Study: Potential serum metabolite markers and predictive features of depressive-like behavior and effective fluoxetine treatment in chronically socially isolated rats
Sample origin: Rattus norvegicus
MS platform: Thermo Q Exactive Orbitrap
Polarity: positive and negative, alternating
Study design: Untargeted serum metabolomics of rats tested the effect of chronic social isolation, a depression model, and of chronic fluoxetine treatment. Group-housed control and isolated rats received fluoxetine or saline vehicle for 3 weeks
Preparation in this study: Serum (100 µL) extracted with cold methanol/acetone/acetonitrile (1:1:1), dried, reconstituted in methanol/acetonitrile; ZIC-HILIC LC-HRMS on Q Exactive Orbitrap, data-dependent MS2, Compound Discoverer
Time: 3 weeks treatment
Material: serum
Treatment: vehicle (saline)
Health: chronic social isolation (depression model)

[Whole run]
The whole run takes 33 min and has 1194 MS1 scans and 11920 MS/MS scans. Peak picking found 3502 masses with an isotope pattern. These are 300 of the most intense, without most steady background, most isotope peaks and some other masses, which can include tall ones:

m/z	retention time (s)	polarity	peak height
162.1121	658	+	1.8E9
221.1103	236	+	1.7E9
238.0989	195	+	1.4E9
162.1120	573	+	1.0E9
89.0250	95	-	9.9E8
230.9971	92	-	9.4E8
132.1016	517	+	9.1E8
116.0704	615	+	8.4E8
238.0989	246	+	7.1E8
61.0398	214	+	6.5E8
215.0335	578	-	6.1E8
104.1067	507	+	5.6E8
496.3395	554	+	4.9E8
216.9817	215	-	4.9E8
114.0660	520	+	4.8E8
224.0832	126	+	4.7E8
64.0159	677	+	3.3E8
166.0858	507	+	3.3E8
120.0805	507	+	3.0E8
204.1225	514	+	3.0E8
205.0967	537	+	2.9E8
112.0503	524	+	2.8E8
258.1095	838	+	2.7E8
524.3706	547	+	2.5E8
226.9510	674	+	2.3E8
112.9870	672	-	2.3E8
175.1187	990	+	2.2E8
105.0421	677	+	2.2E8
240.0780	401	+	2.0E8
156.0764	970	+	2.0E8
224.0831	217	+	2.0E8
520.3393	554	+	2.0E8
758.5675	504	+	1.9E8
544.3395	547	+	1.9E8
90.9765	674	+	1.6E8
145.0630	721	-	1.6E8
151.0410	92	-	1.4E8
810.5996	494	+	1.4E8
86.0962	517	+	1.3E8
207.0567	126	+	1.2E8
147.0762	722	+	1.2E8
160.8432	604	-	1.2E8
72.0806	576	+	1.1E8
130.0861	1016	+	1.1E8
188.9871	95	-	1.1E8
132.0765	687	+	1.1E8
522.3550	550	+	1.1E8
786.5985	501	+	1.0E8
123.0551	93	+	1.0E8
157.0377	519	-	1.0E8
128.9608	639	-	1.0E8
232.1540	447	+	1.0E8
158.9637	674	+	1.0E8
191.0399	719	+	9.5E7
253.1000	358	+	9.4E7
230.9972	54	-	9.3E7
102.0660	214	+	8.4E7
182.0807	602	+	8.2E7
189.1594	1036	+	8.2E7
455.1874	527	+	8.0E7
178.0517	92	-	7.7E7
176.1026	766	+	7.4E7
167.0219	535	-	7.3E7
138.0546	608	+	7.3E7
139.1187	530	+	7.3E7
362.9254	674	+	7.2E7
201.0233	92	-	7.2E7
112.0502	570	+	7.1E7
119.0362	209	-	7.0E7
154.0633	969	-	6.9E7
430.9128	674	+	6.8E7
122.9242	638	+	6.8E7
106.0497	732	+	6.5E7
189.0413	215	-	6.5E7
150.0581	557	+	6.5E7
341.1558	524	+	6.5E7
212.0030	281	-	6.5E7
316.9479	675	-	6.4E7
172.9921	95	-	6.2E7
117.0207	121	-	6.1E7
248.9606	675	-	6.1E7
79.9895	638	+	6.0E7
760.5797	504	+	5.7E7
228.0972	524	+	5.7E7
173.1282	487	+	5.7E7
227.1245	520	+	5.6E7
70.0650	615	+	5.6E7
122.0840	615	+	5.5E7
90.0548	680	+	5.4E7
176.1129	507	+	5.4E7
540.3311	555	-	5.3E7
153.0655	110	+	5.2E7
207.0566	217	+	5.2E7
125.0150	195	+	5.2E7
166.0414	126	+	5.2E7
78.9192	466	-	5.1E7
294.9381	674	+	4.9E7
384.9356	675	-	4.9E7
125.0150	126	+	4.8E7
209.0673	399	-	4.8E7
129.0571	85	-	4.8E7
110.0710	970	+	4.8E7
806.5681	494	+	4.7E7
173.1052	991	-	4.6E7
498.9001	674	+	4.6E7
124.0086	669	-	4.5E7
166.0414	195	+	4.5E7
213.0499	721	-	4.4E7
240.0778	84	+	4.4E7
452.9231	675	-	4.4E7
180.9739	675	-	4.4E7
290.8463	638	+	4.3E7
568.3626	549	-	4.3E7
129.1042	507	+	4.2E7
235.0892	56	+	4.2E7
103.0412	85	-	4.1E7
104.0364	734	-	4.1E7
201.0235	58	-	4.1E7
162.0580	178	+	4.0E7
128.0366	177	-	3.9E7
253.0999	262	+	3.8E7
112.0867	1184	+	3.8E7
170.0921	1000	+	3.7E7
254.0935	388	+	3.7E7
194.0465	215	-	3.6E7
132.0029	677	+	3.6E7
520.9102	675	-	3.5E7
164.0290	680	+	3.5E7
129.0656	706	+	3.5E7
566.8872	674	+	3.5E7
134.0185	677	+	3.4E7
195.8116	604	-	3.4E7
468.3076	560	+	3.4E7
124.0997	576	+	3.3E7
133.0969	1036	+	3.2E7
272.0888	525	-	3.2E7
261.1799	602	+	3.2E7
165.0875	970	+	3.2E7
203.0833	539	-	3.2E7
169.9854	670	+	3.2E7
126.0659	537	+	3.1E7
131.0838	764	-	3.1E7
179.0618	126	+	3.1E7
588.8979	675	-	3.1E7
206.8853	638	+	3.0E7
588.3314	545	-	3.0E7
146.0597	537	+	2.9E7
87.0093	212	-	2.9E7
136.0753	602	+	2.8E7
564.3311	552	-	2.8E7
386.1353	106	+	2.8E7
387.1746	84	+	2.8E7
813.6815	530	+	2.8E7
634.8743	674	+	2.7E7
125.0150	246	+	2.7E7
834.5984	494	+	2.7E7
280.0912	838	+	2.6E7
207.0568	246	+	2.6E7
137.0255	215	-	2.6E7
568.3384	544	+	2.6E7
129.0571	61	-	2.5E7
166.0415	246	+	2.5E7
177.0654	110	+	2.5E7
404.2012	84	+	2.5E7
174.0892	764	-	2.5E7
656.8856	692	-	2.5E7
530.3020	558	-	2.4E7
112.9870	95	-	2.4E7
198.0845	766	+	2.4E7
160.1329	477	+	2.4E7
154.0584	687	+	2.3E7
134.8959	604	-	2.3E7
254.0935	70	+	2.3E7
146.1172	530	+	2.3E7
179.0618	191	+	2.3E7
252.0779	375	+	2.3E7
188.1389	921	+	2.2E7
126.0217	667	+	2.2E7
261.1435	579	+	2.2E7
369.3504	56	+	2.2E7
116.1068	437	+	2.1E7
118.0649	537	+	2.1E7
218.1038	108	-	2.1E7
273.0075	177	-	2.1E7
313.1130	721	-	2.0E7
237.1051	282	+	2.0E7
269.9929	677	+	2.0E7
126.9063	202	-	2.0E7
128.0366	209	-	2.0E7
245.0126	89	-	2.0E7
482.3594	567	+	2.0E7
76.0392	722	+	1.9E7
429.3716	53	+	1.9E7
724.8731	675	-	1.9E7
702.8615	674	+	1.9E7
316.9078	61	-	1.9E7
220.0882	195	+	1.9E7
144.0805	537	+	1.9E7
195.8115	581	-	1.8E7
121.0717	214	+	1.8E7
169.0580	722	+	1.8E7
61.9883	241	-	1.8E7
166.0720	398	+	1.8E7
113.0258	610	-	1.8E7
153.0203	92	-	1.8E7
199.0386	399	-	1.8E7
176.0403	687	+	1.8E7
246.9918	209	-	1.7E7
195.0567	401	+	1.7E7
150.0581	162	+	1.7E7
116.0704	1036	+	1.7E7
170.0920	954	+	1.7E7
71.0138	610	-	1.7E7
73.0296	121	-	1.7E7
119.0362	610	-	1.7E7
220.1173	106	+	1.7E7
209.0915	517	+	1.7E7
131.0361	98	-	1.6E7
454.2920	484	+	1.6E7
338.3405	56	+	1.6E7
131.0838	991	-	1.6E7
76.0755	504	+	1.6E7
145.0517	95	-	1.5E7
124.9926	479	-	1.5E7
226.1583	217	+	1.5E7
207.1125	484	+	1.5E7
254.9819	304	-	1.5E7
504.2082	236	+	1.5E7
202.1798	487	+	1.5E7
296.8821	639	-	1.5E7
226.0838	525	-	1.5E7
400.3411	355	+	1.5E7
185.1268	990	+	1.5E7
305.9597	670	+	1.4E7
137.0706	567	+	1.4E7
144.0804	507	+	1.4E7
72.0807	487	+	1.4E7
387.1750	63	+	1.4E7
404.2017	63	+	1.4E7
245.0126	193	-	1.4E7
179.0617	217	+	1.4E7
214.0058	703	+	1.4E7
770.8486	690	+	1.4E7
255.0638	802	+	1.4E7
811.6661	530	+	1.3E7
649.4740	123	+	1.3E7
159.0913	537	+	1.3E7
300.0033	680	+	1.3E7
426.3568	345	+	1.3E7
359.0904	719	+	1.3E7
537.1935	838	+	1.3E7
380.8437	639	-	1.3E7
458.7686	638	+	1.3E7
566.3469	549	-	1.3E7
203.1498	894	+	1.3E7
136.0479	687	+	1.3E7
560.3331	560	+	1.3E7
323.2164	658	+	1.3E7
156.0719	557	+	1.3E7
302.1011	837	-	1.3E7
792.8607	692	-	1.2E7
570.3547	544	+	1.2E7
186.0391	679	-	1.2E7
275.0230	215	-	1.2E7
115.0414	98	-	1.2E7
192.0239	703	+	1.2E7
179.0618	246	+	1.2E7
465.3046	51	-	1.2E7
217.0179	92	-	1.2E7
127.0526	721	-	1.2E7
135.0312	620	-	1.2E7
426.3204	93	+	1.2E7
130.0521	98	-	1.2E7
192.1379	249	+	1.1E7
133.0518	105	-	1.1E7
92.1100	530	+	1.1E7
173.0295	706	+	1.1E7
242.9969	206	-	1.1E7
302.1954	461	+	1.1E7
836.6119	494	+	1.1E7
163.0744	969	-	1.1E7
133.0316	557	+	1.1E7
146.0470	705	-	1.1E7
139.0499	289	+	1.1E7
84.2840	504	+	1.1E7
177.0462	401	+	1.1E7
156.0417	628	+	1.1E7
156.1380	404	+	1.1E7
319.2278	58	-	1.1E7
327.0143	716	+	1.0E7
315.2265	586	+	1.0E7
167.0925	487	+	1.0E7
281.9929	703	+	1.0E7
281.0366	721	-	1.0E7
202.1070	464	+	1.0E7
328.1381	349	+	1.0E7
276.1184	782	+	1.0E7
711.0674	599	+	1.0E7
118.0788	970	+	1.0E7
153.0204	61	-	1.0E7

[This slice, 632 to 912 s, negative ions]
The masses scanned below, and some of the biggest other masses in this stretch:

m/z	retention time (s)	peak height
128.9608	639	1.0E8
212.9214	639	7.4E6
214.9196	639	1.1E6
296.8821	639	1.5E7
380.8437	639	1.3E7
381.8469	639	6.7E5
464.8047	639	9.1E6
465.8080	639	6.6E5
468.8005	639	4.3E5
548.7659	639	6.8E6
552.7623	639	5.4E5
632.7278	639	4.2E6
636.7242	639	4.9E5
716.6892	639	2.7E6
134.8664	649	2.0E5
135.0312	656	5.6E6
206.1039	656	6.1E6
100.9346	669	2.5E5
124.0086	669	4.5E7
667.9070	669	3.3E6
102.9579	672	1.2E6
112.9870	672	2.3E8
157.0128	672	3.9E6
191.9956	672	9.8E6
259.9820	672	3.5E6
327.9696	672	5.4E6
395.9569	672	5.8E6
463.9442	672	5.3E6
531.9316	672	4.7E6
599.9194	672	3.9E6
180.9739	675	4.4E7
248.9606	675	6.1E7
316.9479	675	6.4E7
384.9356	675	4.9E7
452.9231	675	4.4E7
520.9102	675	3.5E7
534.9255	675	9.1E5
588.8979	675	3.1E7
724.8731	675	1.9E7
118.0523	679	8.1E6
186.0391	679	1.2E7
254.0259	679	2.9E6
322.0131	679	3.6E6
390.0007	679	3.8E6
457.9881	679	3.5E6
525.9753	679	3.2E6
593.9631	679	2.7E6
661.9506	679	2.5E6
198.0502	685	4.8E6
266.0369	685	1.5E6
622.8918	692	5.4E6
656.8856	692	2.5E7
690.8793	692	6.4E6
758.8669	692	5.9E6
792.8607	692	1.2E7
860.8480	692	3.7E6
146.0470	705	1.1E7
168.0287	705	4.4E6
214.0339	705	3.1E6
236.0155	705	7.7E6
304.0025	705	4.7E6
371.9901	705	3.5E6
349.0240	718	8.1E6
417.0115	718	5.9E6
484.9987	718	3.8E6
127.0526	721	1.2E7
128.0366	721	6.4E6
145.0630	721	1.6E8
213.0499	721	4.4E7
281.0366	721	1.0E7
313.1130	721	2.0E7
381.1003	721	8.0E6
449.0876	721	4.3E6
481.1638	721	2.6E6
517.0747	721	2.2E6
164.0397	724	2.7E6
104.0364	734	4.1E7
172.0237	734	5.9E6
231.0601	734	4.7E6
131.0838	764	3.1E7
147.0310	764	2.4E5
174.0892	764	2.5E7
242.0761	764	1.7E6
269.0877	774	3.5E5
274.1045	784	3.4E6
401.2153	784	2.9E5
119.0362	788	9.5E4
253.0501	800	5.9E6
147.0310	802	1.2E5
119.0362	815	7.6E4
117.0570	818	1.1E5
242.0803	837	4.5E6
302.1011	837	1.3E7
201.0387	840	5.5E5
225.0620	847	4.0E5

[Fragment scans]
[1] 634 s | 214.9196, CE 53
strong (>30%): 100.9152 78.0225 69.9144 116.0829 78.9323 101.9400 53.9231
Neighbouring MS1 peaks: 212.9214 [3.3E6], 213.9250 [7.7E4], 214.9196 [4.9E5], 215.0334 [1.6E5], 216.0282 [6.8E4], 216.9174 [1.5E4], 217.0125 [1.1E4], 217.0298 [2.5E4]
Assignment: Reads as inorganic or metal-containing ion. Estimated probability 0.65.

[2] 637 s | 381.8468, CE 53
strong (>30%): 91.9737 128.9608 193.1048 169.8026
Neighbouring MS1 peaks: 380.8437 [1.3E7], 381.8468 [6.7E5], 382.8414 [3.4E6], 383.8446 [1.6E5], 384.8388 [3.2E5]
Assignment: Reads as inorganic or metal-containing ion. Estimated probability 0.65.

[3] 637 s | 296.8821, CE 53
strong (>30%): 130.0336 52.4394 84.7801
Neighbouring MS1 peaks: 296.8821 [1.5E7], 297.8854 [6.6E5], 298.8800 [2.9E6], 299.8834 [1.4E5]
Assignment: Reads as inorganic or metal-containing ion. This scan alone may not settle the call. Estimated probability 0.78.

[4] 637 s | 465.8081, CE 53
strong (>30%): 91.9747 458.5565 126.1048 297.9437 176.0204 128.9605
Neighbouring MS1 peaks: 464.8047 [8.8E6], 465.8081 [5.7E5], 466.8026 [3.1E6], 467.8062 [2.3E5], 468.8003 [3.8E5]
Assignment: Reads as inorganic or metal-containing ion. Estimated probability 0.65.

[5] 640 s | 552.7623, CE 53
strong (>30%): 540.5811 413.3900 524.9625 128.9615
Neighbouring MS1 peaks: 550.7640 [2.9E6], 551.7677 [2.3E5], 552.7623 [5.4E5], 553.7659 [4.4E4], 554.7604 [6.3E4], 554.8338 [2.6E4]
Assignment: Reads as inorganic or metal-containing ion. Estimated probability 0.65.

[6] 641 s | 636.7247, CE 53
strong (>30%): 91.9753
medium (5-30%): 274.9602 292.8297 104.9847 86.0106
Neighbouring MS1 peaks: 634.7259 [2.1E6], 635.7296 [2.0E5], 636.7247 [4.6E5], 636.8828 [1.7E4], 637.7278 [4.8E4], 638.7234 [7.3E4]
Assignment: Reads as inorganic or metal-containing ion. Estimated probability 0.65.

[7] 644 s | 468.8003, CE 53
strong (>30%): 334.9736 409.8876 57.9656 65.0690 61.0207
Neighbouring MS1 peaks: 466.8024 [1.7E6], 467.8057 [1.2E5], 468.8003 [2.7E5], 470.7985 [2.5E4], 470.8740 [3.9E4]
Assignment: Reads as inorganic or metal-containing ion. Estimated probability 0.65.

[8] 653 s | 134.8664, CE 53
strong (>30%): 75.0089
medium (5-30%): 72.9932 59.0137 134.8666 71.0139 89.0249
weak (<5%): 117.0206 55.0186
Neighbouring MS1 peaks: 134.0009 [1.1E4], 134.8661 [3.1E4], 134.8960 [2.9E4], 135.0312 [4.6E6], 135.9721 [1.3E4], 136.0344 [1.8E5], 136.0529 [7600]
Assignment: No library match. No confident formula. The spectrum may be mixed.

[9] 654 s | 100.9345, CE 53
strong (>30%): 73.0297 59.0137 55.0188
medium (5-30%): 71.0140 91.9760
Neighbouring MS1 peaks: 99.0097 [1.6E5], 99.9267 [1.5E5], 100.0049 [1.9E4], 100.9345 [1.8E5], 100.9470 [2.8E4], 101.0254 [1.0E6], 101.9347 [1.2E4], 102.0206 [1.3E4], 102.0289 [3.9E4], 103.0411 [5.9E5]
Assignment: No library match. No confident formula. The spectrum may be mixed.

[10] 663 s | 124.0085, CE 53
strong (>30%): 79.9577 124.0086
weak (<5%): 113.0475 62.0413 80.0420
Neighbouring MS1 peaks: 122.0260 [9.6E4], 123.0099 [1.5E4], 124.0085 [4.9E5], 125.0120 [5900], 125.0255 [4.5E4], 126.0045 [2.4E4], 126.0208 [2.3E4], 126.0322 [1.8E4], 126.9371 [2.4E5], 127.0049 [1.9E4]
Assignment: Reads as inorganic or metal-containing ion. Estimated probability 0.65.

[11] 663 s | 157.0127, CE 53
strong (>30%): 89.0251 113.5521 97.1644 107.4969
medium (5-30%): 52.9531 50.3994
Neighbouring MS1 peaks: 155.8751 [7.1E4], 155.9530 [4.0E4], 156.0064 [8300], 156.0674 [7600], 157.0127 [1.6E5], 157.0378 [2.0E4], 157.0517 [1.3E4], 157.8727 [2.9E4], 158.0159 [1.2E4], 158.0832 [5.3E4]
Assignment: Ion formula probably C5H2N4NaO-. This ion alone may not settle the call. Much of the strong signal is not assigned to this ion.

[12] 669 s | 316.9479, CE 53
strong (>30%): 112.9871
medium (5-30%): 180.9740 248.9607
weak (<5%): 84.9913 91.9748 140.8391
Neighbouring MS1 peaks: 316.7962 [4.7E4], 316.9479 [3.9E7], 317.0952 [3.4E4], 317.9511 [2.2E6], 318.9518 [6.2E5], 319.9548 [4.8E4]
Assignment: Reads as salt cluster ion (C5HO6F6Na2-). Estimated probability 0.95.

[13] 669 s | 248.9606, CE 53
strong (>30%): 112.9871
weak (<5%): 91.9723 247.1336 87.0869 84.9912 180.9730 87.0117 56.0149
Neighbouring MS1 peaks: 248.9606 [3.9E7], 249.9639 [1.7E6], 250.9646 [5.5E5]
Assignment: Reads as inorganic or metal-containing ion. Estimated probability 0.80.

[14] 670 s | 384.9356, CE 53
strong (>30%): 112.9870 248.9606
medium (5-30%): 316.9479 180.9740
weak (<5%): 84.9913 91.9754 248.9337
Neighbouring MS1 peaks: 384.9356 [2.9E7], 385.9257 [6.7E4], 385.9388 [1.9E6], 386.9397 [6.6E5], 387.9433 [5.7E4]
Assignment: Reads as salt cluster ion (C6O6F9Na2-). Estimated probability 0.96.

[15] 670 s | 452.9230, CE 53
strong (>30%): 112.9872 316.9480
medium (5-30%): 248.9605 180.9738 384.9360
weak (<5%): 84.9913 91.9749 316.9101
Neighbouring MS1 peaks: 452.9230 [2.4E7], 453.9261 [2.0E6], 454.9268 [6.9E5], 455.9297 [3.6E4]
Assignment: Reads as inorganic or metal-containing ion. Estimated probability 0.80.

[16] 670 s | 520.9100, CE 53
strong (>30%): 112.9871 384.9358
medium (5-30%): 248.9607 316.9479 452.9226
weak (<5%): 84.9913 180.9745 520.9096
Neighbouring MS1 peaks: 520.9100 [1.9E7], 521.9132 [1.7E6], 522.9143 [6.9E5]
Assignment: Reads as inorganic or metal-containing ion. Estimated probability 0.80.

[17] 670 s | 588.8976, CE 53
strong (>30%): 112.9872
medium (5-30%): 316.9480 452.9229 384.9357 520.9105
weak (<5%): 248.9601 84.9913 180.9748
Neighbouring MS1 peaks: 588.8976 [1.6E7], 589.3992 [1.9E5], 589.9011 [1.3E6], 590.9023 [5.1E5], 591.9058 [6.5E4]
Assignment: Reads as inorganic or metal-containing ion. Estimated probability 0.80.

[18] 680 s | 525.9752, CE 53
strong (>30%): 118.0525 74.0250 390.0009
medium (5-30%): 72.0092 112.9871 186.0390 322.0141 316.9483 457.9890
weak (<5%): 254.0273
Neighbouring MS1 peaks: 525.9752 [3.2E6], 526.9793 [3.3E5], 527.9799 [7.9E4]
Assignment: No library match. No confident formula.

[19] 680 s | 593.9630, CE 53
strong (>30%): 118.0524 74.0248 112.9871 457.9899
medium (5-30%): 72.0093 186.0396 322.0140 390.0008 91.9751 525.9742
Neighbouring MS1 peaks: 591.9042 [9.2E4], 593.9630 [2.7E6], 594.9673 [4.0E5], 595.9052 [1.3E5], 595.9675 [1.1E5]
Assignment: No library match. No confident formula.

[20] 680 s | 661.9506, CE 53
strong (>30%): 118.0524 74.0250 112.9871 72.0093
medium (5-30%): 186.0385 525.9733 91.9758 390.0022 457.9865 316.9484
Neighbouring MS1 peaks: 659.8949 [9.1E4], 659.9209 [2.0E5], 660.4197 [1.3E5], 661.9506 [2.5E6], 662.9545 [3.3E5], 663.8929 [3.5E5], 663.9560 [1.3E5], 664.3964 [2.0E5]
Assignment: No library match. No confident formula.

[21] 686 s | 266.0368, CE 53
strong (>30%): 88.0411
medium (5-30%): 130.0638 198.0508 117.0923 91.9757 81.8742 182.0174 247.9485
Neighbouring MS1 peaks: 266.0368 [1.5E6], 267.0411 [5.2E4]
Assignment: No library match. Candidate ion formulas, none certain: C8H13ClN3O3S- 0.09.

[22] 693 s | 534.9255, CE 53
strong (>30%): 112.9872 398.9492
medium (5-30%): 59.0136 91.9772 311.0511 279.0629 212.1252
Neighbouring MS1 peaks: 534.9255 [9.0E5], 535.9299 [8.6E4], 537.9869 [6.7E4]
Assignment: Reads as inorganic or metal-containing ion. Estimated probability 0.80.

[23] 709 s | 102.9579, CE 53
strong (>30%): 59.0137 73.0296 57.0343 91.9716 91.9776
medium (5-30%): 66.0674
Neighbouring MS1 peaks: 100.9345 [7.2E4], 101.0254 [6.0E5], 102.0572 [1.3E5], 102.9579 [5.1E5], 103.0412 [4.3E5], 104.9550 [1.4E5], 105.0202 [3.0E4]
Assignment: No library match. No confident formula.

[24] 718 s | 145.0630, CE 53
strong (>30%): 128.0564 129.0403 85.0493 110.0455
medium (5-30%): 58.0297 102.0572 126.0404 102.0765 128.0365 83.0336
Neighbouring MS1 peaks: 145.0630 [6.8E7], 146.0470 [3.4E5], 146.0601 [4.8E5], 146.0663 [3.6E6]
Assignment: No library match. No confident formula. Mass differences fit NH3 to 128.0365, HNCO to 102.0572.

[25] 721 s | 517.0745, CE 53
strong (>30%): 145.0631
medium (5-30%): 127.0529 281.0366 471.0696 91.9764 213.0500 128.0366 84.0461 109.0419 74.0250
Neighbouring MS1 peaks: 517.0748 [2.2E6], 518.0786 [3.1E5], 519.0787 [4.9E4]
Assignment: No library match. No confident formula.

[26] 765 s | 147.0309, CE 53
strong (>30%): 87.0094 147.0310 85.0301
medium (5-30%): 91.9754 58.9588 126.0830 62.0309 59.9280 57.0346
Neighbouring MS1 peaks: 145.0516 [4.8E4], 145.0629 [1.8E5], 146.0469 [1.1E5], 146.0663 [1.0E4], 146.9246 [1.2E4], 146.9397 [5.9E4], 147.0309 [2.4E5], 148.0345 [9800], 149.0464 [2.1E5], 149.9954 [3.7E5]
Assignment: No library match. No confident formula. Mass differences fit C2H4O2 to 87.0094.

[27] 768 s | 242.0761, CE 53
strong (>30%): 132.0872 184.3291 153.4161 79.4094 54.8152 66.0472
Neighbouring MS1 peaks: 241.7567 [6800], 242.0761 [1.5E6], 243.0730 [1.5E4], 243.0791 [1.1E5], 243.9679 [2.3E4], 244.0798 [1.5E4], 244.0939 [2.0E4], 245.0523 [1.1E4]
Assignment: Ion formula probably C7H13N3NaO5-. This ion alone may not settle the call. Much of the strong signal is not assigned to this ion.

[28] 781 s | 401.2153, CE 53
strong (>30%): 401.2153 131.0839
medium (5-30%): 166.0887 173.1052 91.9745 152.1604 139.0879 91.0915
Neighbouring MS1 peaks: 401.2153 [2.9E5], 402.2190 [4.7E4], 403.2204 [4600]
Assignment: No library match. No confident formula.

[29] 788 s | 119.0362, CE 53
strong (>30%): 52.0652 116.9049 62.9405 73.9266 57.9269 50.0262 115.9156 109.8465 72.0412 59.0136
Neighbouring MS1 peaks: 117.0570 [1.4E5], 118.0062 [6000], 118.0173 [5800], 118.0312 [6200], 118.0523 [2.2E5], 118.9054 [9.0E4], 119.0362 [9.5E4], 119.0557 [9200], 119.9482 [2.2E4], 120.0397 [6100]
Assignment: Ion formula probably C5H3N4-. Much of the strong signal is not assigned to this ion. The spectrum may be mixed.

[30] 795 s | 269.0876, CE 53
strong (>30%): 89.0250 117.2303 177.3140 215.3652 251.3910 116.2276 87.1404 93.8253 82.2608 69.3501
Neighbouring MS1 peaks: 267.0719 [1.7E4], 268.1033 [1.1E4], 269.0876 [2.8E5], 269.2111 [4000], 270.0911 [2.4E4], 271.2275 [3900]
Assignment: Ion formula probably C9H17O9-. Much of the strong signal is not assigned to this ion.

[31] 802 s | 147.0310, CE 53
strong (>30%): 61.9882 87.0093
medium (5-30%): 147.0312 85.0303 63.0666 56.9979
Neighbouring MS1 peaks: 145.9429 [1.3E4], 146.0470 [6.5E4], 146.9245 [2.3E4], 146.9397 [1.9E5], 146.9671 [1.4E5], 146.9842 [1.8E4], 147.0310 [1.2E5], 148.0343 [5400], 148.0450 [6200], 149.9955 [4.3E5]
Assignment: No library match. No confident formula. Mass differences fit C2H4O2 to 87.0093. The spectrum may be mixed.

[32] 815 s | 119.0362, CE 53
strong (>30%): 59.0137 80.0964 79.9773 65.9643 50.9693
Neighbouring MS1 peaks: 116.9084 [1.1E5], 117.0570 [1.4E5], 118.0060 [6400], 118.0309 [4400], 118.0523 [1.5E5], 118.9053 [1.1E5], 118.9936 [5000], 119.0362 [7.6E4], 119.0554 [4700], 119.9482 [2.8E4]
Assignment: Ion formula probably C5H3N4-. Much of the strong signal is not assigned to this ion. The spectrum may be mixed.

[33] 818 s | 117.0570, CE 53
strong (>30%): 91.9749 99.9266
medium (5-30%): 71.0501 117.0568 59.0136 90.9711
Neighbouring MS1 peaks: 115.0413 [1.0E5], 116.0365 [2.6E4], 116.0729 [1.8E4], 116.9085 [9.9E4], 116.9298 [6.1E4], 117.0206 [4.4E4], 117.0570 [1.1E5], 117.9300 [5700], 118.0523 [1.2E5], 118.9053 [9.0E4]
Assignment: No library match. No confident formula. The spectrum may be mixed.

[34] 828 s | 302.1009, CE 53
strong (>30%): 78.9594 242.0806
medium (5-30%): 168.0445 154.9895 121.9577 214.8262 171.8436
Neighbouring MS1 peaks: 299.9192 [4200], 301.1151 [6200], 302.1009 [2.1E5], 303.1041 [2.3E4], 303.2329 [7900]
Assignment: Composition C9H21NO8P-; not identified further. Estimated probability 1.00. Class: Organic phosphoric acids and derivatives.

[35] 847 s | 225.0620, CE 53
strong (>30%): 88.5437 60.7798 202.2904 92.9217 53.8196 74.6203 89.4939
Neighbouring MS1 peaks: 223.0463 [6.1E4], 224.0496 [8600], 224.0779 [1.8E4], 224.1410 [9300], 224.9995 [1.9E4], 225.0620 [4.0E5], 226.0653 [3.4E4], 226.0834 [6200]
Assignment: Ion formula probably C8H9N4O4-. This ion alone may not settle the call. Much of the strong signal is not assigned to this ion.

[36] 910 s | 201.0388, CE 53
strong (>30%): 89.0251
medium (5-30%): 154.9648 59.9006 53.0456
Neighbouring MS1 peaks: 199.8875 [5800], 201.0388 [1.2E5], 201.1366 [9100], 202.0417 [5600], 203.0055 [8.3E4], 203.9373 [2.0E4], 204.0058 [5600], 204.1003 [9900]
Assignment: Ion formula probably C7H6N4NaO2-. This ion alone may not settle the call. Estimated probability 0.90.

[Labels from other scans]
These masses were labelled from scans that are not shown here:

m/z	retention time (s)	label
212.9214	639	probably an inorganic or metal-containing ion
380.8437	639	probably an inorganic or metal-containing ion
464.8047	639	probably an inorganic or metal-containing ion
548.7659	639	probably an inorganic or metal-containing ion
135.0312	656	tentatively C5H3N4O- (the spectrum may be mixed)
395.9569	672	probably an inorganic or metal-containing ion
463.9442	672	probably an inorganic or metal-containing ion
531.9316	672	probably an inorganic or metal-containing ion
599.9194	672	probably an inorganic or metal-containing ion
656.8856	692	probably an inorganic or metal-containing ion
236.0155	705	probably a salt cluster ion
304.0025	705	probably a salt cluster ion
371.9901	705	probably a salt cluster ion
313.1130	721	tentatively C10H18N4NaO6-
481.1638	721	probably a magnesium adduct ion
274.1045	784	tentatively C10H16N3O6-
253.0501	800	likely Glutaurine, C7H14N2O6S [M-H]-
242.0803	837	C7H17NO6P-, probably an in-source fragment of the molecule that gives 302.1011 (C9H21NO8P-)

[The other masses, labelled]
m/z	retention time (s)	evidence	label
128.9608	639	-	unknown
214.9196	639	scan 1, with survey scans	probably an isotope peak of 212.9214
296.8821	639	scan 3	probably an inorganic or metal-containing ion
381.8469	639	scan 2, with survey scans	probably an isotope peak of 380.8437
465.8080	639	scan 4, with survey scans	probably an isotope peak of 464.8047
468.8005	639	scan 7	probably an inorganic or metal-containing ion
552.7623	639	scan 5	probably an inorganic or metal-containing ion
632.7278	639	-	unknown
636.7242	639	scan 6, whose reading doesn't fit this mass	unknown
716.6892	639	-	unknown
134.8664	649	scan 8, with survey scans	probably an isotope peak of 132.8690
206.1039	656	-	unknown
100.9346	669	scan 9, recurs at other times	unknown (perhaps background, or a peak's tail)
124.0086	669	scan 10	probably an inorganic or metal-containing ion
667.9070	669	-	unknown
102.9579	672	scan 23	unknown
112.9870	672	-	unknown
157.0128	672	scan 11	tentatively C5H2N4NaO- (the spectrum may be mixed)
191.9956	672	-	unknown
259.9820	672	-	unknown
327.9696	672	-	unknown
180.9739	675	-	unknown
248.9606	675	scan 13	probably an inorganic or metal-containing ion
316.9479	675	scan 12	probably a salt cluster ion
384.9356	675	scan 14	probably a salt cluster ion
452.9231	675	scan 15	probably an inorganic or metal-containing ion
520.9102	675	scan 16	probably an inorganic or metal-containing ion
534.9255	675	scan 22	probably an inorganic or metal-containing ion
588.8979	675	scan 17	probably an inorganic or metal-containing ion
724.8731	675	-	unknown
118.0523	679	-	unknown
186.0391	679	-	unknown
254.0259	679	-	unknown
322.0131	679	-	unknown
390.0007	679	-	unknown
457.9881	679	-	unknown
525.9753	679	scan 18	unknown
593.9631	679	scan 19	unknown
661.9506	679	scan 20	unknown
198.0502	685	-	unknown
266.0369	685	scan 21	unknown
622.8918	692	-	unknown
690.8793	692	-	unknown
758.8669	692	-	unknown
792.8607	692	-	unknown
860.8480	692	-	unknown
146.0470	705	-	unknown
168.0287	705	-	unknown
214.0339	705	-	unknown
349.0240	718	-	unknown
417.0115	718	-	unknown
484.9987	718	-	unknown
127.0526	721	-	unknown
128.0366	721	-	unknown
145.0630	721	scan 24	unknown
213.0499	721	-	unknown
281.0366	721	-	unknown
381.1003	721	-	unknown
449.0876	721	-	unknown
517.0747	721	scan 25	unknown
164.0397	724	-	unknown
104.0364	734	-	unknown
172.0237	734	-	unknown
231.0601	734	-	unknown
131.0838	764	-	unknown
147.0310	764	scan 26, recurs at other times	unknown (perhaps background, or a peak's tail)
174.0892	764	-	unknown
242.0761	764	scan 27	tentatively C7H13N3NaO5- (the spectrum may be mixed)
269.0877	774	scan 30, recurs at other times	tentatively C9H17O9- (the spectrum may be mixed) (perhaps background, or a peak's tail)
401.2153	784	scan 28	unknown
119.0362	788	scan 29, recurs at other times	tentatively C5H3N4- (the spectrum may be mixed) (perhaps background, or a peak's tail)
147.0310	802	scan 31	unknown
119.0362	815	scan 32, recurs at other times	tentatively C5H3N4- (the spectrum may be mixed) (perhaps background, or a peak's tail)
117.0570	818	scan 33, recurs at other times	unknown (perhaps background, or a peak's tail)
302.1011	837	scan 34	C9H21NO8P-
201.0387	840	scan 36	tentatively C7H6N4NaO2-
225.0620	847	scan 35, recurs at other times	tentatively C8H9N4O4- (the spectrum may be mixed) (perhaps background, or a peak's tail)